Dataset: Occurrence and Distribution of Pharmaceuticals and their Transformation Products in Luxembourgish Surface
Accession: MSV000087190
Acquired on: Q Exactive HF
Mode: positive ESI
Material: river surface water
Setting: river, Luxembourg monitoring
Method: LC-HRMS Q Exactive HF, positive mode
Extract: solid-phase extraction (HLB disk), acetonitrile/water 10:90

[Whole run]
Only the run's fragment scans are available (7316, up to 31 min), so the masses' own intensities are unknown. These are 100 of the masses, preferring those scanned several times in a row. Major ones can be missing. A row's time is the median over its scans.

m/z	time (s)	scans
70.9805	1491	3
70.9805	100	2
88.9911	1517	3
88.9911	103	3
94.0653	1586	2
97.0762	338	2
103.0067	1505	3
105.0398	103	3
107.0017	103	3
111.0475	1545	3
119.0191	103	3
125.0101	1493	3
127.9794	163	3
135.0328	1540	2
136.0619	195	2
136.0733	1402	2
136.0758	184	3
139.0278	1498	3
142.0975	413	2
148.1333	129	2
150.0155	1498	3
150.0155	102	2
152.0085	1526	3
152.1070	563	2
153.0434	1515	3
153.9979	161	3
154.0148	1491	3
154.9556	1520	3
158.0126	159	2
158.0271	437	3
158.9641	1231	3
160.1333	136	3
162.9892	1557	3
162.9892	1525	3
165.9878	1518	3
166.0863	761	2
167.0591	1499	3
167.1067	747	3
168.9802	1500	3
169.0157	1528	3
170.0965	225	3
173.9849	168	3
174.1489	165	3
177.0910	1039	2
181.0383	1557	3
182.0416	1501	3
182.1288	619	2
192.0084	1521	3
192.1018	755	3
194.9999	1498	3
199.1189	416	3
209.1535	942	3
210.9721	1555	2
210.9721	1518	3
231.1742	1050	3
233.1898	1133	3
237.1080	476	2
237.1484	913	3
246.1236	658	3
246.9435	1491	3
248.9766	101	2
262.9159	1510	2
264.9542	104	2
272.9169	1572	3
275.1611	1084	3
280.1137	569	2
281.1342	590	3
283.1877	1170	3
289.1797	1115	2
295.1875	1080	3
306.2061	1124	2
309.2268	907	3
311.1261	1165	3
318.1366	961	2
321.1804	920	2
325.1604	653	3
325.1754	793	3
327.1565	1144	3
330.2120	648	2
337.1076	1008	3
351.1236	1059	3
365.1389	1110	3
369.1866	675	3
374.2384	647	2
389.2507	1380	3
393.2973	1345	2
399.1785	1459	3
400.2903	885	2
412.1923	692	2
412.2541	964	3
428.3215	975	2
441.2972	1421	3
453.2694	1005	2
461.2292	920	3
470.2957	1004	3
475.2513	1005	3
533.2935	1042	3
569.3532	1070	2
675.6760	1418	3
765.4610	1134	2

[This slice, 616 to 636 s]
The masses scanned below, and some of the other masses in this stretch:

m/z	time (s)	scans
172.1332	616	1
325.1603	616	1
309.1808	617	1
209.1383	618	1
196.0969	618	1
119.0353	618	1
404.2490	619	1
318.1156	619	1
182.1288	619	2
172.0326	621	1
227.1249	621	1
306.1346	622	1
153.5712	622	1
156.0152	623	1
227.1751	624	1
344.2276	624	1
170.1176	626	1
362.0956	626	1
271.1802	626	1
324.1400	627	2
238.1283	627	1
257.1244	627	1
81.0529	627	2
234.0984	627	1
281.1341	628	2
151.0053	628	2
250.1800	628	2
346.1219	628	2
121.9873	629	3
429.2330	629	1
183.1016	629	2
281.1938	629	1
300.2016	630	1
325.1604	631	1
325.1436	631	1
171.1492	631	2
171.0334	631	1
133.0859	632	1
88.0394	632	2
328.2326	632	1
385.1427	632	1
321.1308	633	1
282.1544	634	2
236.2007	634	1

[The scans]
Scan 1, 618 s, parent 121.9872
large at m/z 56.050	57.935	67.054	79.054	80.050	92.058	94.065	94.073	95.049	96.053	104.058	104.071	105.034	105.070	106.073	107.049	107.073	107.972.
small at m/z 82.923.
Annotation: Not annotated.

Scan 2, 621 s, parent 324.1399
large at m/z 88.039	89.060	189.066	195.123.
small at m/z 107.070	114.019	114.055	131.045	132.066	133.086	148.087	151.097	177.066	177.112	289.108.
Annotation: Fragments with one fitting formula: 133.086 C6H13O3+, 89.060 C4H9O2+, 88.039 C3H6NO2+. Commonly read as 89.060 (polyethylene glycol unit), though other structures fit. Formula candidates: C11H22N3O8+, score 0.49.

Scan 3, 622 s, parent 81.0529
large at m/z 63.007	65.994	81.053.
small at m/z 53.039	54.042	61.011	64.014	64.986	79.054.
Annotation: Tentative composition C5H6N+. What was isolated is the M+1 isotope of that ion.

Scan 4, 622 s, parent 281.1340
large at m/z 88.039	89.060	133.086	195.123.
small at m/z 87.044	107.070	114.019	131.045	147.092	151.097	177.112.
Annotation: Ion C10H21N2O7+, likely [M+H]+ of C10H20N2O7; structure open. Class: Carboxylic acids and derivatives.
Peak assignments: m/z 88.039 C3H6NO2+ loss of C7H15NO5; m/z 89.060 C4H9O2+ loss of C6H12N2O5; m/z 107.070 C4H11O3+ loss of C6H10N2O4; m/z 114.019 C4H4NO3+; m/z 133.086 C6H13O3+ loss of C4H8N2O4; m/z 177.112 C8H17O4+ loss of C2H4N2O3; m/z 195.123 C8H19O5+ loss of C2H2N2O2
Candidates for C10H20N2O7 [M+H]+, with the chance of each: 2-[2-[2-(2-carbamoyloxyethoxy)ethoxy]ethoxy]ethyl carbamate, NC(=O)OCCOCCOCCOCCOC(N)=O (35%); NC(=O)NC(=O)OCCOCCOCCOCCO (in silico) (12%); something else (53%)

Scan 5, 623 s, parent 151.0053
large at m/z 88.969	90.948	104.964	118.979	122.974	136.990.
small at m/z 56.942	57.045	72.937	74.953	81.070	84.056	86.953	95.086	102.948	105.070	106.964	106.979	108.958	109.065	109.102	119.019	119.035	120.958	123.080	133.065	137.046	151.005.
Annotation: Likely inorganic or metal-containing ion.

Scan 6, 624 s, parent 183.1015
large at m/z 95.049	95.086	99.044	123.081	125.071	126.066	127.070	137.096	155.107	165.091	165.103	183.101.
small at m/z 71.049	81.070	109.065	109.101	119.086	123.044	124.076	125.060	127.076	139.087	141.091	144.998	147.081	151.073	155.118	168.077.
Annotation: The ion is C10H15O3+.
Peak assignments: m/z 71.049 C4H7O+ loss of C6H8O2; m/z 81.070 C6H9+ loss of C4H6O3; m/z 95.049 C6H7O+ loss of C4H8O2; m/z 95.086 C7H11+ loss of C3H4O3; m/z 99.044 C5H7O2+ loss of C5H8O; m/z 109.065 C7H9O+ loss of C3H6O2; m/z 109.101 C8H13+ loss of C2H2O3; m/z 119.086 C9H11+ loss of CH2O2 + H2O; m/z 123.044 C7H7O2+ loss of C3H8O; m/z 123.081 C8H11O+ loss of C2H4O2; m/z 125.060 C7H9O2+ loss of C3H6O; m/z 127.076 C7H11O2+ loss of C3H4O; m/z 137.096 C9H13O+ loss of CH2O2; m/z 141.091 C8H13O2+ loss of C2H2O; m/z 147.081 C10H11O+ loss of 2 H2O; m/z 155.107 C9H15O2+ loss of CO; m/z 165.091 C10H13O2+ loss of H2O; m/z 183.101 precursor

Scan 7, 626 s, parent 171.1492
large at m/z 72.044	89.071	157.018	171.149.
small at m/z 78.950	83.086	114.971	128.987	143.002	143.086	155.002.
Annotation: Tentative composition C9H19N2O+. Much of the strong signal is not assigned to this ion.

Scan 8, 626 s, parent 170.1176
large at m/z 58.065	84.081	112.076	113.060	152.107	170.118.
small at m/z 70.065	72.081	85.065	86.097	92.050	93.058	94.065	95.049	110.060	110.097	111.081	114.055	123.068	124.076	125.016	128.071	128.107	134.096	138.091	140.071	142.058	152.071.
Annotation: Ion C9H16NO2+, likely [M+H]+ of C9H15NO2; structure open.
Peak assignments: m/z 58.065 C3H8N+ loss of C6H8O2; m/z 70.065 C4H8N+ loss of C5H8O2; m/z 72.081 C4H10N+ loss of C5H6O2; m/z 84.081 C5H10N+ loss of C4H6O2; m/z 85.065 C5H9O+ loss of C4H7NO; m/z 86.097 C5H12N+ loss of C4H4O2; m/z 92.050 C6H6N+; m/z 94.065 C6H8N+ loss of C3H8O2; m/z 95.049 C6H7O+ loss of C3H9NO; m/z 110.060 C6H8NO+ loss of C3H8O; m/z 110.097 C7H12N+ loss of C2H4O2; m/z 111.081 C7H11O+ loss of C2H5NO; m/z 112.076 C6H10NO+ loss of C3H6O; m/z 113.060 C6H9O2+ loss of C3H7N; m/z 114.055 C5H8NO2+ loss of C4H8; m/z 123.068 C7H9NO+•; m/z 124.076 C7H10NO+ loss of C2H6O; m/z 128.071 C6H10NO2+ loss of C3H6; m/z 128.107 C7H14NO+ loss of C2H2O; m/z 134.096 C9H12N+ loss of 2 H2O; m/z 138.091 C8H12NO+ loss of CH4O; m/z 140.071 C7H10NO2+ loss of C2H6; m/z 152.107 C9H14NO+ loss of H2O; m/z 170.118 precursor

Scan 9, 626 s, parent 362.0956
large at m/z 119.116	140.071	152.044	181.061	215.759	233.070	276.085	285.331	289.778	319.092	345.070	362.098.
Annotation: Losses from the precursor: NH3 to 345.070. Fragments with one fitting formula: 140.071 C7H10NO2+.

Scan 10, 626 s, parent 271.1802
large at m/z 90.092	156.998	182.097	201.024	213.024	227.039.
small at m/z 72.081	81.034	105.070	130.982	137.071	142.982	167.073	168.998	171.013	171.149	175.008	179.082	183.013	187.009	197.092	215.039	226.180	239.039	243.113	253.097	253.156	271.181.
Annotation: Tentatively Doxylamine, CN(C)CCOC(C)(c1ccccc1)c1ccccn1 (C17H22N2O, [M+H]+).

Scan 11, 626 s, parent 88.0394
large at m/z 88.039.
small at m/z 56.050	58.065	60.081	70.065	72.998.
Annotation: Tentative composition C3H6NO2+. May be an in-source fragment.

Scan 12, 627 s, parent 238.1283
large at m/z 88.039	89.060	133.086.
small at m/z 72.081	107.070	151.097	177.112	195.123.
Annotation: The ion is C9H20NO6+. Class: Carboxylic acids and derivatives.
Peak assignments: m/z 88.039 C3H6NO2+ loss of C6H14O4; m/z 89.060 C4H9O2+ loss of C5H11NO4; m/z 133.086 C6H13O3+ loss of C3H7NO3; m/z 195.123 C8H19O5+ loss of HNCO

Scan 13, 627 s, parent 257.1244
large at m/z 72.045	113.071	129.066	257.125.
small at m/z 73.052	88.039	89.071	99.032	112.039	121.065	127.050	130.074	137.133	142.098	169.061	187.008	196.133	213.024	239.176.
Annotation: The ion is C10H17N4O4+.
Peak assignments: m/z 72.045 C3H6NO+ loss of C7H11N3O3; m/z 113.071 C5H9N2O+ loss of C5H8N2O3; m/z 127.050 C5H7N2O2+ loss of C5H10N2O2; m/z 129.066 C5H9N2O2+ loss of C5H8N2O2; m/z 257.125 precursor

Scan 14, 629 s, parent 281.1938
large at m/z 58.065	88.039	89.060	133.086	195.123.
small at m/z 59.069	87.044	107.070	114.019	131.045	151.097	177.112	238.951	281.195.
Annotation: Fragments with one fitting formula: 88.039 C3H6NO2+, 58.065 C3H8N+.

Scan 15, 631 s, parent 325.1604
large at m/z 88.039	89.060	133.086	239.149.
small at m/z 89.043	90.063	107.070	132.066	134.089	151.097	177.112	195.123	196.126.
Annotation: Formula candidates: C12H25N2O8+, score 0.83. If C12H25N2O8+: assigned ions: 239.149 C10H23O6+, 195.123 C8H19O5+, 177.112 C8H17O4+, 133.086 C6H13O3+, 89.060 C4H9O2+, 88.039 C3H6NO2+.

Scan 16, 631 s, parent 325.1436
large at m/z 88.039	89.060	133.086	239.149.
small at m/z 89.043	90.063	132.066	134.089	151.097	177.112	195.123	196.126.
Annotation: Fragments with one fitting formula: 133.086 C6H13O3+, 89.060 C4H9O2+, 88.039 C3H6NO2+. Commonly read as 133.086 (polyethylene glycol unit), 89.060 (polyethylene glycol unit), though other structures fit. Formula candidates: C12H25N2O6S+, score 0.08.

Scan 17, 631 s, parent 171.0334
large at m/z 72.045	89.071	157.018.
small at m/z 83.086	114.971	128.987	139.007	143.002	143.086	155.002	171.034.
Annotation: Likely calcium adduct ion: CaC7H10NNa+.

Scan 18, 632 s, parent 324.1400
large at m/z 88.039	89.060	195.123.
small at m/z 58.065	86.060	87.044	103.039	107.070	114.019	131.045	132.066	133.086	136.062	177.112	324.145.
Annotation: Fragments with one fitting formula: 133.086 C6H13O3+, 89.060 C4H9O2+, 88.039 C3H6NO2+. Commonly read as 89.060 (polyethylene glycol unit), though other structures fit. Formula candidates: C11H22N3O8+, score 0.35.

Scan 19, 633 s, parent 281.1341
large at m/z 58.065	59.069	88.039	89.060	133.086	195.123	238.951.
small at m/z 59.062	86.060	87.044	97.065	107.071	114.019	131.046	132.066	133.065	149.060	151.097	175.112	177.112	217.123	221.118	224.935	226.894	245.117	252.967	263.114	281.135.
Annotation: Ion C10H21N2O7+, likely [M+H]+ of C10H20N2O7; structure open. A better scan would help confirm this.
Peak assignments: m/z 58.065 C3H8N+; m/z 87.044 C4H7O2+ loss of C6H14N2O5; m/z 88.039 C3H6NO2+ loss of C7H15NO5; m/z 89.060 C4H9O2+ loss of C6H12N2O5; m/z 107.071 C4H11O3+ loss of C6H10N2O4; m/z 114.019 C4H4NO3+; m/z 133.086 C6H13O3+ loss of C4H8N2O4; m/z 177.112 C8H17O4+ loss of C2H4N2O3; m/z 195.123 C8H19O5+ loss of C2H2N2O2; m/z 281.135 precursor
Candidates for C10H20N2O7 [M+H]+, with the chance of each: 2-[2-[2-(2-carbamoyloxyethoxy)ethoxy]ethoxy]ethyl carbamate, NC(=O)OCCOCCOCCOCCOC(N)=O (25%); NC(=O)NC(=O)OCCOCCOCCOCCO (in silico) (9%); something else (66%)

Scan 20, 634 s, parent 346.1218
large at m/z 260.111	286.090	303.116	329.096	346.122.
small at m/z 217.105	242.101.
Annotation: Level 4: C17H19N3O3S | [M+H]+.
Peak assignments: m/z 217.105 C14H17S+ loss of C3H3N3O3; m/z 260.111 C15H18NOS+ loss of C2H2N2O2; m/z 286.090 C16H16NO2S+ loss of CH4N2O; m/z 303.116 C16H19N2O2S+ loss of HNCO; m/z 329.096 C17H17N2O3S+ loss of NH3; m/z 346.122 precursor

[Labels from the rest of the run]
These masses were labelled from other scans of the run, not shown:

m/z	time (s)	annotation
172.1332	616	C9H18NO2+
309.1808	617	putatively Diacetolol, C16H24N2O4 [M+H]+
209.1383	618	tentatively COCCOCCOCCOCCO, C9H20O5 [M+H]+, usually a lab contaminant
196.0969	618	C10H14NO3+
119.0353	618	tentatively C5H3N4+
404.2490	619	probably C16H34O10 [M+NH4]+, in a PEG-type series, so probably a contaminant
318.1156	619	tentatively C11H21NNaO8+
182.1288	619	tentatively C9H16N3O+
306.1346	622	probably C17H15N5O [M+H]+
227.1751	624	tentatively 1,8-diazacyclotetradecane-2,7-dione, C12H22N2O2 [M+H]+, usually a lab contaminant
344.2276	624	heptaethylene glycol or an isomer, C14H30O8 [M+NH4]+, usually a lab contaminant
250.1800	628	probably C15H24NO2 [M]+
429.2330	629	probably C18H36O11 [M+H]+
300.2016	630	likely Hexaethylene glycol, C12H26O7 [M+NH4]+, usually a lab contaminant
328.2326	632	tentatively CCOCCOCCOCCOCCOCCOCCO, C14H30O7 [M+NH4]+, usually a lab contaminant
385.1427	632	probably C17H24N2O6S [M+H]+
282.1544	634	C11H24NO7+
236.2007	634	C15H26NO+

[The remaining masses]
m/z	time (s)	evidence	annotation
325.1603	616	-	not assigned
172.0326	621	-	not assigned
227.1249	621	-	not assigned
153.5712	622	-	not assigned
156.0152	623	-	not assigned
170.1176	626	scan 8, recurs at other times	probably C9H15NO2 [M+H]+ (perhaps background, or a peak's tail)
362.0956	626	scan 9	not assigned
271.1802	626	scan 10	tentatively Doxylamine, C17H22N2O [M+H]+
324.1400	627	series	likely a PEG-type polymer or detergent, in a series with steps of C2H4O
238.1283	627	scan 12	C9H20NO6+
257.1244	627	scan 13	C10H17N4O4+
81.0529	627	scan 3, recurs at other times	perhaps an isotope peak of C5H6N+ (perhaps background, or a peak's tail)
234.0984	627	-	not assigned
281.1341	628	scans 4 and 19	probably C10H20N2O7 [M+H]+
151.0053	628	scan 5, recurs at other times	probably an inorganic or metal-containing ion (perhaps background, or a peak's tail)
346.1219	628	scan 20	probably C17H19N3O3S [M+H]+
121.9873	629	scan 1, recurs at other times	not assigned (perhaps background, or a peak's tail)
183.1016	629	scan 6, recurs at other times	C10H15O3+ (perhaps background, or a peak's tail)
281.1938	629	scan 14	not assigned
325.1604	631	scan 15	not assigned
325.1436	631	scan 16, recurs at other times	not assigned (perhaps background, or a peak's tail)
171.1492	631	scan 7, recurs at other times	tentatively C9H19N2O+ (the spectrum may be mixed) (perhaps background, or a peak's tail)
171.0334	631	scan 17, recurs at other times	probably a calcium adduct ion (perhaps background, or a peak's tail)
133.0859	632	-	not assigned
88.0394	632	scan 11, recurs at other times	tentatively C3H6NO2+ (perhaps background, or a peak's tail)
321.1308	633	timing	probably [M+K]+ of the molecule that gives 300.2016 (likely Hexaethylene glycol), usually a lab contaminant

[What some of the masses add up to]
- At 630 s, 2 masses probably come from one molecule, likely Hexaethylene glycol (C12H26O7), usually a lab contaminant: 300.2016 [M+NH4]+ and 321.1308 [M+K]+.